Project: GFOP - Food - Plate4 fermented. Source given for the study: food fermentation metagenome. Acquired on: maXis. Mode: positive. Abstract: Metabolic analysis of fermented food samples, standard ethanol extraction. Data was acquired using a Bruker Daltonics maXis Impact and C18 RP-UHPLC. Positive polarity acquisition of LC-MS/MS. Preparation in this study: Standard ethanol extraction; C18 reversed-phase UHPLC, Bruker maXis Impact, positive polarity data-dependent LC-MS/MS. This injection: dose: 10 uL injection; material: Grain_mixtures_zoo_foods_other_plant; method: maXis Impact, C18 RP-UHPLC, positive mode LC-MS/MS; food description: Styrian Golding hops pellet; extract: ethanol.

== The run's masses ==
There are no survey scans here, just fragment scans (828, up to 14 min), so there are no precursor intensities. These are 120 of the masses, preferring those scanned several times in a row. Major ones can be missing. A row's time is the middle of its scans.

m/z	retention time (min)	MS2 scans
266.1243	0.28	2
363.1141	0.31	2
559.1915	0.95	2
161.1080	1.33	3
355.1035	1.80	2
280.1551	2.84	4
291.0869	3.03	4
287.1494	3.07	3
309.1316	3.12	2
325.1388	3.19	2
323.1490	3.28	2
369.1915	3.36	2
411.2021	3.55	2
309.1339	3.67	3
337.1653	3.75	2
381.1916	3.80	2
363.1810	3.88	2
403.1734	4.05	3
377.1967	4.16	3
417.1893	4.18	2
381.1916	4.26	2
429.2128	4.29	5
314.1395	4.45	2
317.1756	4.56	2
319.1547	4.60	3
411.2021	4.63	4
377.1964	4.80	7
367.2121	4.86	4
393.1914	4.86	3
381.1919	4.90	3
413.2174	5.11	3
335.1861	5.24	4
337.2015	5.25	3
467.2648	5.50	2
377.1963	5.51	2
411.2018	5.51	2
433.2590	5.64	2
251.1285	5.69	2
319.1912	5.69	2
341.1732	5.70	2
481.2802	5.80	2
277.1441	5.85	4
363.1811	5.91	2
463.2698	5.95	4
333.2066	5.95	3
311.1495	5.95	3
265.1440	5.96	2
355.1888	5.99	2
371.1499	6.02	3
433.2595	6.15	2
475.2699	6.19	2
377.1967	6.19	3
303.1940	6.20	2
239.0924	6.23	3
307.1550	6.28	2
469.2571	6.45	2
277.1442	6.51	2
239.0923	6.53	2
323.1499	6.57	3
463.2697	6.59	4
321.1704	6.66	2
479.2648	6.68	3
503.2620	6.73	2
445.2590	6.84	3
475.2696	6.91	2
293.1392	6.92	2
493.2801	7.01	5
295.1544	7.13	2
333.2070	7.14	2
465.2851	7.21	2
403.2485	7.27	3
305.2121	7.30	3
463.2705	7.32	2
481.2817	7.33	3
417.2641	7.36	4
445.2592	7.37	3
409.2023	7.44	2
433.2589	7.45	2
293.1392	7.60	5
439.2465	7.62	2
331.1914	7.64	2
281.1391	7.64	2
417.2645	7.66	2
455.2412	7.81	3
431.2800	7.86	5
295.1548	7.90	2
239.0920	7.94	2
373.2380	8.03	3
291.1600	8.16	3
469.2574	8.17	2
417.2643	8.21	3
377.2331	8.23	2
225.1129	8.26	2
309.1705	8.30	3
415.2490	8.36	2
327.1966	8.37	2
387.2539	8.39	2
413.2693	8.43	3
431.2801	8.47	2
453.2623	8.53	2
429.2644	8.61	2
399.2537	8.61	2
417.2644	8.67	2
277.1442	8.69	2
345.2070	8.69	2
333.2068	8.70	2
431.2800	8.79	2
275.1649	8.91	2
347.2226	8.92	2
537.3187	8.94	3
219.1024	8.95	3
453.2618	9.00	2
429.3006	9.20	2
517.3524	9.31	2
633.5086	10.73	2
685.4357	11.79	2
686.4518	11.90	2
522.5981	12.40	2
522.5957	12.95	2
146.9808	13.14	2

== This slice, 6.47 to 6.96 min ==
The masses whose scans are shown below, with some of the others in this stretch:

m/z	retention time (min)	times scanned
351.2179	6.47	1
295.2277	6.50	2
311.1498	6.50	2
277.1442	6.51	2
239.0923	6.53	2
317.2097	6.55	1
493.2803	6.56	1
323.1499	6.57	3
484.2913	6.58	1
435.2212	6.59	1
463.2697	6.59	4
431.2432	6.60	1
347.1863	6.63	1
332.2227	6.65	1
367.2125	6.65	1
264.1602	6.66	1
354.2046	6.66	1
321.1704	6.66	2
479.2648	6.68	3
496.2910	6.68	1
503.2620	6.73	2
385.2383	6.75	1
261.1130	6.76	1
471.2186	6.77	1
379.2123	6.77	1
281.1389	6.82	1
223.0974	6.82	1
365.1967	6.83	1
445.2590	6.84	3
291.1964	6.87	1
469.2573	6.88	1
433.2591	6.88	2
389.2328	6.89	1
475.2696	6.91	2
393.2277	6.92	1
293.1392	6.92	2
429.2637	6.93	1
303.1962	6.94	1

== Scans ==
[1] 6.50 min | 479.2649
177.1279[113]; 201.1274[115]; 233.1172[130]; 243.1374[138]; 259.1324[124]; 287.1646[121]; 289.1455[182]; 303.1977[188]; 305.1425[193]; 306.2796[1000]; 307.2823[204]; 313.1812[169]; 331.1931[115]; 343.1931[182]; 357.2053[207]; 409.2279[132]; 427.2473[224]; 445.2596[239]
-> Ion formula C26H39O8+; adduct and structure open. A better scan would help confirm this.

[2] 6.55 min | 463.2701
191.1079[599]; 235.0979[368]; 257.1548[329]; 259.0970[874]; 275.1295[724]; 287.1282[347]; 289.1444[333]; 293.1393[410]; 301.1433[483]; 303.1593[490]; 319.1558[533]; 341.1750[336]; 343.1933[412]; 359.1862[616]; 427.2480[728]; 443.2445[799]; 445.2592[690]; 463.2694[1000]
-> Peaks explained: 445.2592 C26H37O6+, 427.2480 C26H35O5+, 275.1295 C16H19O4+, 259.0970 C15H15O4+. Ion C26H39O7+, likely [M+H]+ of C26H38O7; structure open. Estimated probability 0.82.

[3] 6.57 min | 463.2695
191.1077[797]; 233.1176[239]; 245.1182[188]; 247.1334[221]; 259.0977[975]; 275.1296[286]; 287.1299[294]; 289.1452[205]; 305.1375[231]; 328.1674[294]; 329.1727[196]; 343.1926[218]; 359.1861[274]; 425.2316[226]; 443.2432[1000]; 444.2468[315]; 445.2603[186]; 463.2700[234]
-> Fragment formulas: 287.1299 C17H19O4+, 275.1296 C16H19O4+, 259.0977 C15H15O4+, 191.1077 C12H15O2+. Ion C26H39O7+, likely [M+H]+ of C26H38O7; structure open. Estimated probability 0.83.

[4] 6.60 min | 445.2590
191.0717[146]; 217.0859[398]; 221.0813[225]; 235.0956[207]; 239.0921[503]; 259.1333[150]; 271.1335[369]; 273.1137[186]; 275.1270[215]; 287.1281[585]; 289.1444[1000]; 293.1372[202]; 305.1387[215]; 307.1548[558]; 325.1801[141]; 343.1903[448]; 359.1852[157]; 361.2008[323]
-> Fragment formulas: 289.1444 C17H21O4+, 287.1281 C17H19O4+. Tentative composition C26H37O6+. Estimated probability 0.77.

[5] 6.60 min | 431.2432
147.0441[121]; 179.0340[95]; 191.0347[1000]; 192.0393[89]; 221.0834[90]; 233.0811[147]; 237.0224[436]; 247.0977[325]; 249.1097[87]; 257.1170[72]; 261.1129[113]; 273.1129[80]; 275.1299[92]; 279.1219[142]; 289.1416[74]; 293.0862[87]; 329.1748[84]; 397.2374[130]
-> Fragment formulas: 261.1129 C15H17O4+, 247.0977 C14H15O4+, 233.0811 C13H13O4+, 191.0347 C10H7O4+, 179.0340 C9H7O4+, 147.0441 C9H7O2+. Tentative composition C25H35O6+. Estimated probability 0.84.

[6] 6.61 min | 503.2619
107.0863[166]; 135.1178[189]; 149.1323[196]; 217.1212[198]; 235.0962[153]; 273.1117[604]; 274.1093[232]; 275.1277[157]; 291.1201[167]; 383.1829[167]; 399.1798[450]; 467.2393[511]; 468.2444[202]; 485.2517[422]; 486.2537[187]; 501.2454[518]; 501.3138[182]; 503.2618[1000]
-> Losses from the precursor: H2O to 485.2517. Fragments with one fitting formula: 135.1178 C10H15+, 107.0863 C8H11+.

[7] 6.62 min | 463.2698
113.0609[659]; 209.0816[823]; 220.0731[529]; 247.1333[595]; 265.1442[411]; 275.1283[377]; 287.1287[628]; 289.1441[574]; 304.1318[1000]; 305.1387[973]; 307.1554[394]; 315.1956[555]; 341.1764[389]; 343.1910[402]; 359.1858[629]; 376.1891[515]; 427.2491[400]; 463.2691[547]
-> Fragments: 359.1858 C21H27O5+, 305.1387 C17H21O5+, 209.0816 C11H13O4+, 113.0609 C6H9O2+. Ion C26H39O7+, likely [M+H]+ of C26H38O7; structure open. Estimated probability 0.76.

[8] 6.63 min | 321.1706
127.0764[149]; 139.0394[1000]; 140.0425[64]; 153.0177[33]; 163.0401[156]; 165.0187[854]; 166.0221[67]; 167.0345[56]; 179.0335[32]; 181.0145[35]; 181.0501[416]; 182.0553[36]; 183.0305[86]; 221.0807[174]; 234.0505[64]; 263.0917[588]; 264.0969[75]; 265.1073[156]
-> Assigned ions: 263.0917 C14H15O5+, 181.0501 C9H9O4+, 165.0187 C8H5O4+, 139.0394 C7H7O3+. Ion C18H25O5+, likely [M+H]+ of C18H24O5; structure open. Estimated probability 0.93.

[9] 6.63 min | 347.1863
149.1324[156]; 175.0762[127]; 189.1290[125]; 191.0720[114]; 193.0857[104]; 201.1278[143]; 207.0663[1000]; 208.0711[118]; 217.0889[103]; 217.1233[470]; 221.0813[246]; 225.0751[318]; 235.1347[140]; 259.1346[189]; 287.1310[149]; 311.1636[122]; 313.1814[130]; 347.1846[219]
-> Assigned product ions: 217.1233 C14H17O2+, 207.0663 C11H11O4+. Ion formula C20H27O5+; adduct and structure open. Estimated probability 0.99.

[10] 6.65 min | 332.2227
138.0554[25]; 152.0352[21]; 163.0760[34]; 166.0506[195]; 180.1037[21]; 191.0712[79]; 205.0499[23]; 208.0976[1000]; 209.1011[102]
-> Assigned ions: 208.0976 C11H14NO3+, 191.0712 C11H11O3+, 166.0506 C8H8NO3+. Ion formula C20H30NO3+; adduct and structure open. Estimated probability 0.99.

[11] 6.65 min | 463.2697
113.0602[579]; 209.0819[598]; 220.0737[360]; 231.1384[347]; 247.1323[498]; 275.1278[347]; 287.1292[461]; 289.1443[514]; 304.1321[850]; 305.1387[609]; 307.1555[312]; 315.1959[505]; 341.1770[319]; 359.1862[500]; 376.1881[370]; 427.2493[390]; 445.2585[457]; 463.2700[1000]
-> Fragments: 305.1387 C17H21O5+, 209.0819 C11H13O4+. Ion formula C26H39O7+; adduct and structure open. Estimated probability 0.92.

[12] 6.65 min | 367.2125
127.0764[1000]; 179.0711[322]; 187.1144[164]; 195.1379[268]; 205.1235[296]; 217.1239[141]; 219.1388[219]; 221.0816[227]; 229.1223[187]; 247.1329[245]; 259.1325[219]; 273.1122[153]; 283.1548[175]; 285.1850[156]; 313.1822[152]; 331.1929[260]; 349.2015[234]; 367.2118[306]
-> Fragments: 205.1235 C13H17O2+, 195.1379 C12H19O2+, 179.0711 C10H11O3+, 127.0764 C7H11O2+. Ion formula C20H31O6+; adduct and structure open. Estimated probability 0.99.

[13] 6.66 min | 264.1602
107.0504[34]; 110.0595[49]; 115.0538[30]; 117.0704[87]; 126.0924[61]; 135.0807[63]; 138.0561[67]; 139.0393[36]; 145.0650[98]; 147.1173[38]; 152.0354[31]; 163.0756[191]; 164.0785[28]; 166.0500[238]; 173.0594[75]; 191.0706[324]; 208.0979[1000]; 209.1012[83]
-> Fragments: 208.0979 C11H14NO3+, 191.0706 C11H11O3+, 166.0500 C8H8NO3+. Ion C15H22NO3+, likely [M+H]+ of C15H21NO3; structure open. Estimated probability 0.91.

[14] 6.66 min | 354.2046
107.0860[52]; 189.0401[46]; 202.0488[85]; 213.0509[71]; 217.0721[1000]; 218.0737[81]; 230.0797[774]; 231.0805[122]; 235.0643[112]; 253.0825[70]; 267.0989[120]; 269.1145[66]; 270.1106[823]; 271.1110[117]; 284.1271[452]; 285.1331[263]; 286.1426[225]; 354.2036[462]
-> Ion C20H29NNaO3+, likely [M+Na]+ of C20H29NO3; structure open. Another ion of the same compound would help confirm this. Estimated probability 0.91.

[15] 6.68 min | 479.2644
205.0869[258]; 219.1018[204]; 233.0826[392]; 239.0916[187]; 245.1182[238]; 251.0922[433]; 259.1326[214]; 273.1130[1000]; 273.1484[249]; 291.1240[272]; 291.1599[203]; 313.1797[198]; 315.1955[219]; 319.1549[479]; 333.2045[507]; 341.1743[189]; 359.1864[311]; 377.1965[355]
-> Peaks explained: 319.1549 C18H23O5+, 273.1130 C16H17O4+, 251.0922 C13H15O5+. Ion C26H39O8+, likely [M+H]+ of C26H38O8; structure open. Estimated probability 0.81.

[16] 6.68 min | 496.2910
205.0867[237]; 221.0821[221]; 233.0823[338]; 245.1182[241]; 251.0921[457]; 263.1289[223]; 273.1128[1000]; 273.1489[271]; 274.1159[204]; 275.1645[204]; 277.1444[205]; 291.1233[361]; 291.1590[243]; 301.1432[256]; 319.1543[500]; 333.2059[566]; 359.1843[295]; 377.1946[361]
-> Elutes with scan 15, and the two masses fit one molecule, C26H38O8, as [M+H]+ there and [M+NH4]+ here. The ion is then C26H42NO8+.

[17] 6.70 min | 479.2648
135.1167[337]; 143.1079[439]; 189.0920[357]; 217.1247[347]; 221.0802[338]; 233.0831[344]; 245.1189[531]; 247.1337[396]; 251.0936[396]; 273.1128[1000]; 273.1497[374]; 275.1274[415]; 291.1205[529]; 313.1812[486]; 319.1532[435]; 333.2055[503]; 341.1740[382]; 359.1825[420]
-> Ion C26H39O8+, likely [M+H]+ of C26H38O8; structure open. A better scan would help confirm this. Estimated probability 0.79.

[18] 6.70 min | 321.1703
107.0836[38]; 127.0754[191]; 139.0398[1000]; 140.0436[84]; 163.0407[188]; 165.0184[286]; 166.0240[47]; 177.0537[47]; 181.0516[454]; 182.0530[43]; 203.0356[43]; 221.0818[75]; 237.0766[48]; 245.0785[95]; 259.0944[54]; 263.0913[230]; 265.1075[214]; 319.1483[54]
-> Losses from the precursor: C4H8 to 265.1075. Fragments with one fitting formula: 139.0398 C7H7O3+.

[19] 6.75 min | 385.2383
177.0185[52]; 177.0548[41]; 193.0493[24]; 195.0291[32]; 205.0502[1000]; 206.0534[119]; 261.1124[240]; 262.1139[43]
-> Peaks explained: 261.1124 C15H17O4+, 205.0502 C11H9O4+, 177.0185 C9H5O4+. Tentative composition C24H33O4+. Estimated probability 0.80.

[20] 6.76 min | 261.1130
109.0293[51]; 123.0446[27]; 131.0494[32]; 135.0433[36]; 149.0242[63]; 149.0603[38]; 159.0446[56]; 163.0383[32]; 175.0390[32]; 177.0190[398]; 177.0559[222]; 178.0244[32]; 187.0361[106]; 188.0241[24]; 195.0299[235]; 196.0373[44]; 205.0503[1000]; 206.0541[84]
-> Assigned ions: 205.0503 C11H9O4+, 177.0559 C10H9O3+, 177.0190 C9H5O4+. Ion C15H17O4+, likely [M+H]+ of C15H16O4; structure open. Estimated probability 0.88.

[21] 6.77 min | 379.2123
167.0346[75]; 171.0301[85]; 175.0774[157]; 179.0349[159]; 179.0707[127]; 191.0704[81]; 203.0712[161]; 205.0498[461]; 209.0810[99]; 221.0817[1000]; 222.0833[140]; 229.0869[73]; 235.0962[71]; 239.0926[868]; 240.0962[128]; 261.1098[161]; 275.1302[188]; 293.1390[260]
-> Ion C21H31O6+, likely [M+H]+ of C21H30O6; structure open. Estimated probability 0.93.

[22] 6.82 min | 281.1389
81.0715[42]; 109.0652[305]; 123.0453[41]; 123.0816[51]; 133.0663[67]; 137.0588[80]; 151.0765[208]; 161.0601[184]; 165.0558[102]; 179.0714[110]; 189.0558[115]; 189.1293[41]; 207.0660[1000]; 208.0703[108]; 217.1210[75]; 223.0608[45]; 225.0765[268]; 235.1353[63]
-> Peaks explained: 225.0765 C11H13O5+, 207.0660 C11H11O4+, 109.0652 C7H9O+. Ion C15H21O5+, likely [M+H]+ of C15H20O5; structure open. Estimated probability 0.92.

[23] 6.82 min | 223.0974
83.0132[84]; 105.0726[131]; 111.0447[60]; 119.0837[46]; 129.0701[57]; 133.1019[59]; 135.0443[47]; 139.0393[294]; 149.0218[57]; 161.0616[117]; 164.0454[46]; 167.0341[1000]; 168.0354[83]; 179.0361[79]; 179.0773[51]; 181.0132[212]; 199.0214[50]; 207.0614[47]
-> Tentative composition C12H15O4+. This spectrum alone may not be enough to confirm it. Estimated probability 0.81.

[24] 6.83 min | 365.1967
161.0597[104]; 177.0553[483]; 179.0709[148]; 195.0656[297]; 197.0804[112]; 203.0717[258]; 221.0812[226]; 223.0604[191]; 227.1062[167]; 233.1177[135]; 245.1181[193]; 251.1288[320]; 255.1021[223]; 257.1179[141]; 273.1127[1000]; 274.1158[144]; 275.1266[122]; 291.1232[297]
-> Peaks explained: 291.1232 C16H19O5+, 251.1288 C14H19O4+, 195.0656 C10H11O4+, 177.0553 C10H9O3+. Ion formula C20H29O6+; adduct and structure open. Estimated probability 0.96.

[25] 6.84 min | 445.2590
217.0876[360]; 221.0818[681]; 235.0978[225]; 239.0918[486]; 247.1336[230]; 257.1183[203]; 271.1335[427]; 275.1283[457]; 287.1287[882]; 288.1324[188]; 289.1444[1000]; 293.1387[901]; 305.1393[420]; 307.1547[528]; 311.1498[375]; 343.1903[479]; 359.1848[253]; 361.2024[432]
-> Assigned product ions: 293.1387 C16H21O5+, 289.1444 C17H21O4+, 287.1287 C17H19O4+. Tentative composition C26H37O6+. Estimated probability 0.77.

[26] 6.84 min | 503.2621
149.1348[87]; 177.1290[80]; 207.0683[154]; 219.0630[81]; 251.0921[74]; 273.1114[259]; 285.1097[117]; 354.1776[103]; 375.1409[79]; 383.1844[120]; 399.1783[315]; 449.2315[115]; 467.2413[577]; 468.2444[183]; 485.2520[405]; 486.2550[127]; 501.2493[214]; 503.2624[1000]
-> Losses from the precursor: H2O to 485.2520, 2 H2O to 467.2413, 3 H2O to 449.2315.

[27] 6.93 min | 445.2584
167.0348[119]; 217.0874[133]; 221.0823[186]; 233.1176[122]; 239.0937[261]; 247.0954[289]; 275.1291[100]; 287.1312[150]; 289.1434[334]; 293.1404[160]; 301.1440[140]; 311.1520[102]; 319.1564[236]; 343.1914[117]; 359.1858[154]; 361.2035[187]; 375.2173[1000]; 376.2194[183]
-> Tentative composition C26H37O6+. A better scan would help confirm this. Estimated probability 0.73.

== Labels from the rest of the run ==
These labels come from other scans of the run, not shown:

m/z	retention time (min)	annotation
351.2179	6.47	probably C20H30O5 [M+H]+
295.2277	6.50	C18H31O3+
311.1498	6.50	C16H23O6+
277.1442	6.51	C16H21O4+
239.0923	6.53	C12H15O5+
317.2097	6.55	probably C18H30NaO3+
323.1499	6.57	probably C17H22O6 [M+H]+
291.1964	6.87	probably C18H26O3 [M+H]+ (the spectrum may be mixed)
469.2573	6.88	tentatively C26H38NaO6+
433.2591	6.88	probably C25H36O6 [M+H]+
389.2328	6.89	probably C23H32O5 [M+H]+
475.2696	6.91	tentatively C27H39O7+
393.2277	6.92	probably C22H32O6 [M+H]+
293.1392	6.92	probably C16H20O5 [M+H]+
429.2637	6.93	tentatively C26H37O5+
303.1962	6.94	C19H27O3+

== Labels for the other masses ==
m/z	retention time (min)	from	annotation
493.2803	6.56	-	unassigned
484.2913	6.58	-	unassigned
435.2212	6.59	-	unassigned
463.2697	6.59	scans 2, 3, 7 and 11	probably C26H38O7 [M+H]+
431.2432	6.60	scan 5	tentatively C25H35O6+
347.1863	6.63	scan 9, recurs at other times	C20H27O5+ (perhaps background, or a peak's tail)
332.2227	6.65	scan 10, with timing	probably [M+H]+ of the molecule that gives 354.2046 (C20H29NO3)
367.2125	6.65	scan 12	C20H31O6+
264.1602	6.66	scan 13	probably C15H21NO3 [M+H]+
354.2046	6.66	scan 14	probably C20H29NO3 [M+Na]+
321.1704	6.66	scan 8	probably C18H24O5 [M+H]+
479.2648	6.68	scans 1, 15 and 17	probably C26H38O8 [M+H]+
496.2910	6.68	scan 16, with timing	probably [M+NH4]+ of the molecule that gives 479.2648 (C26H38O8)
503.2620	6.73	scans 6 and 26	unassigned
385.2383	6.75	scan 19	tentatively C24H33O4+
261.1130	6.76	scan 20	probably C15H16O4 [M+H]+
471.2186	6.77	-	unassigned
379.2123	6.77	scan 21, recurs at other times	probably C21H30O6 [M+H]+ (perhaps background, or a peak's tail)
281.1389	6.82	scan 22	probably C15H20O5 [M+H]+
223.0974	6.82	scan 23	tentatively C12H15O4+
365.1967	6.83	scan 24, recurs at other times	C20H29O6+ (perhaps background, or a peak's tail)
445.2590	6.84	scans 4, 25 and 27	tentatively C26H37O6+

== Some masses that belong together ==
- At 6.66 min, 2 masses probably come from one molecule, C20H29NO3: 354.2046 [M+Na]+ and 332.2227 [M+H]+.
- At 6.68 min, 2 masses probably come from one molecule, C26H38O8: 479.2648 [M+H]+ and 496.2910 [M+NH4]+.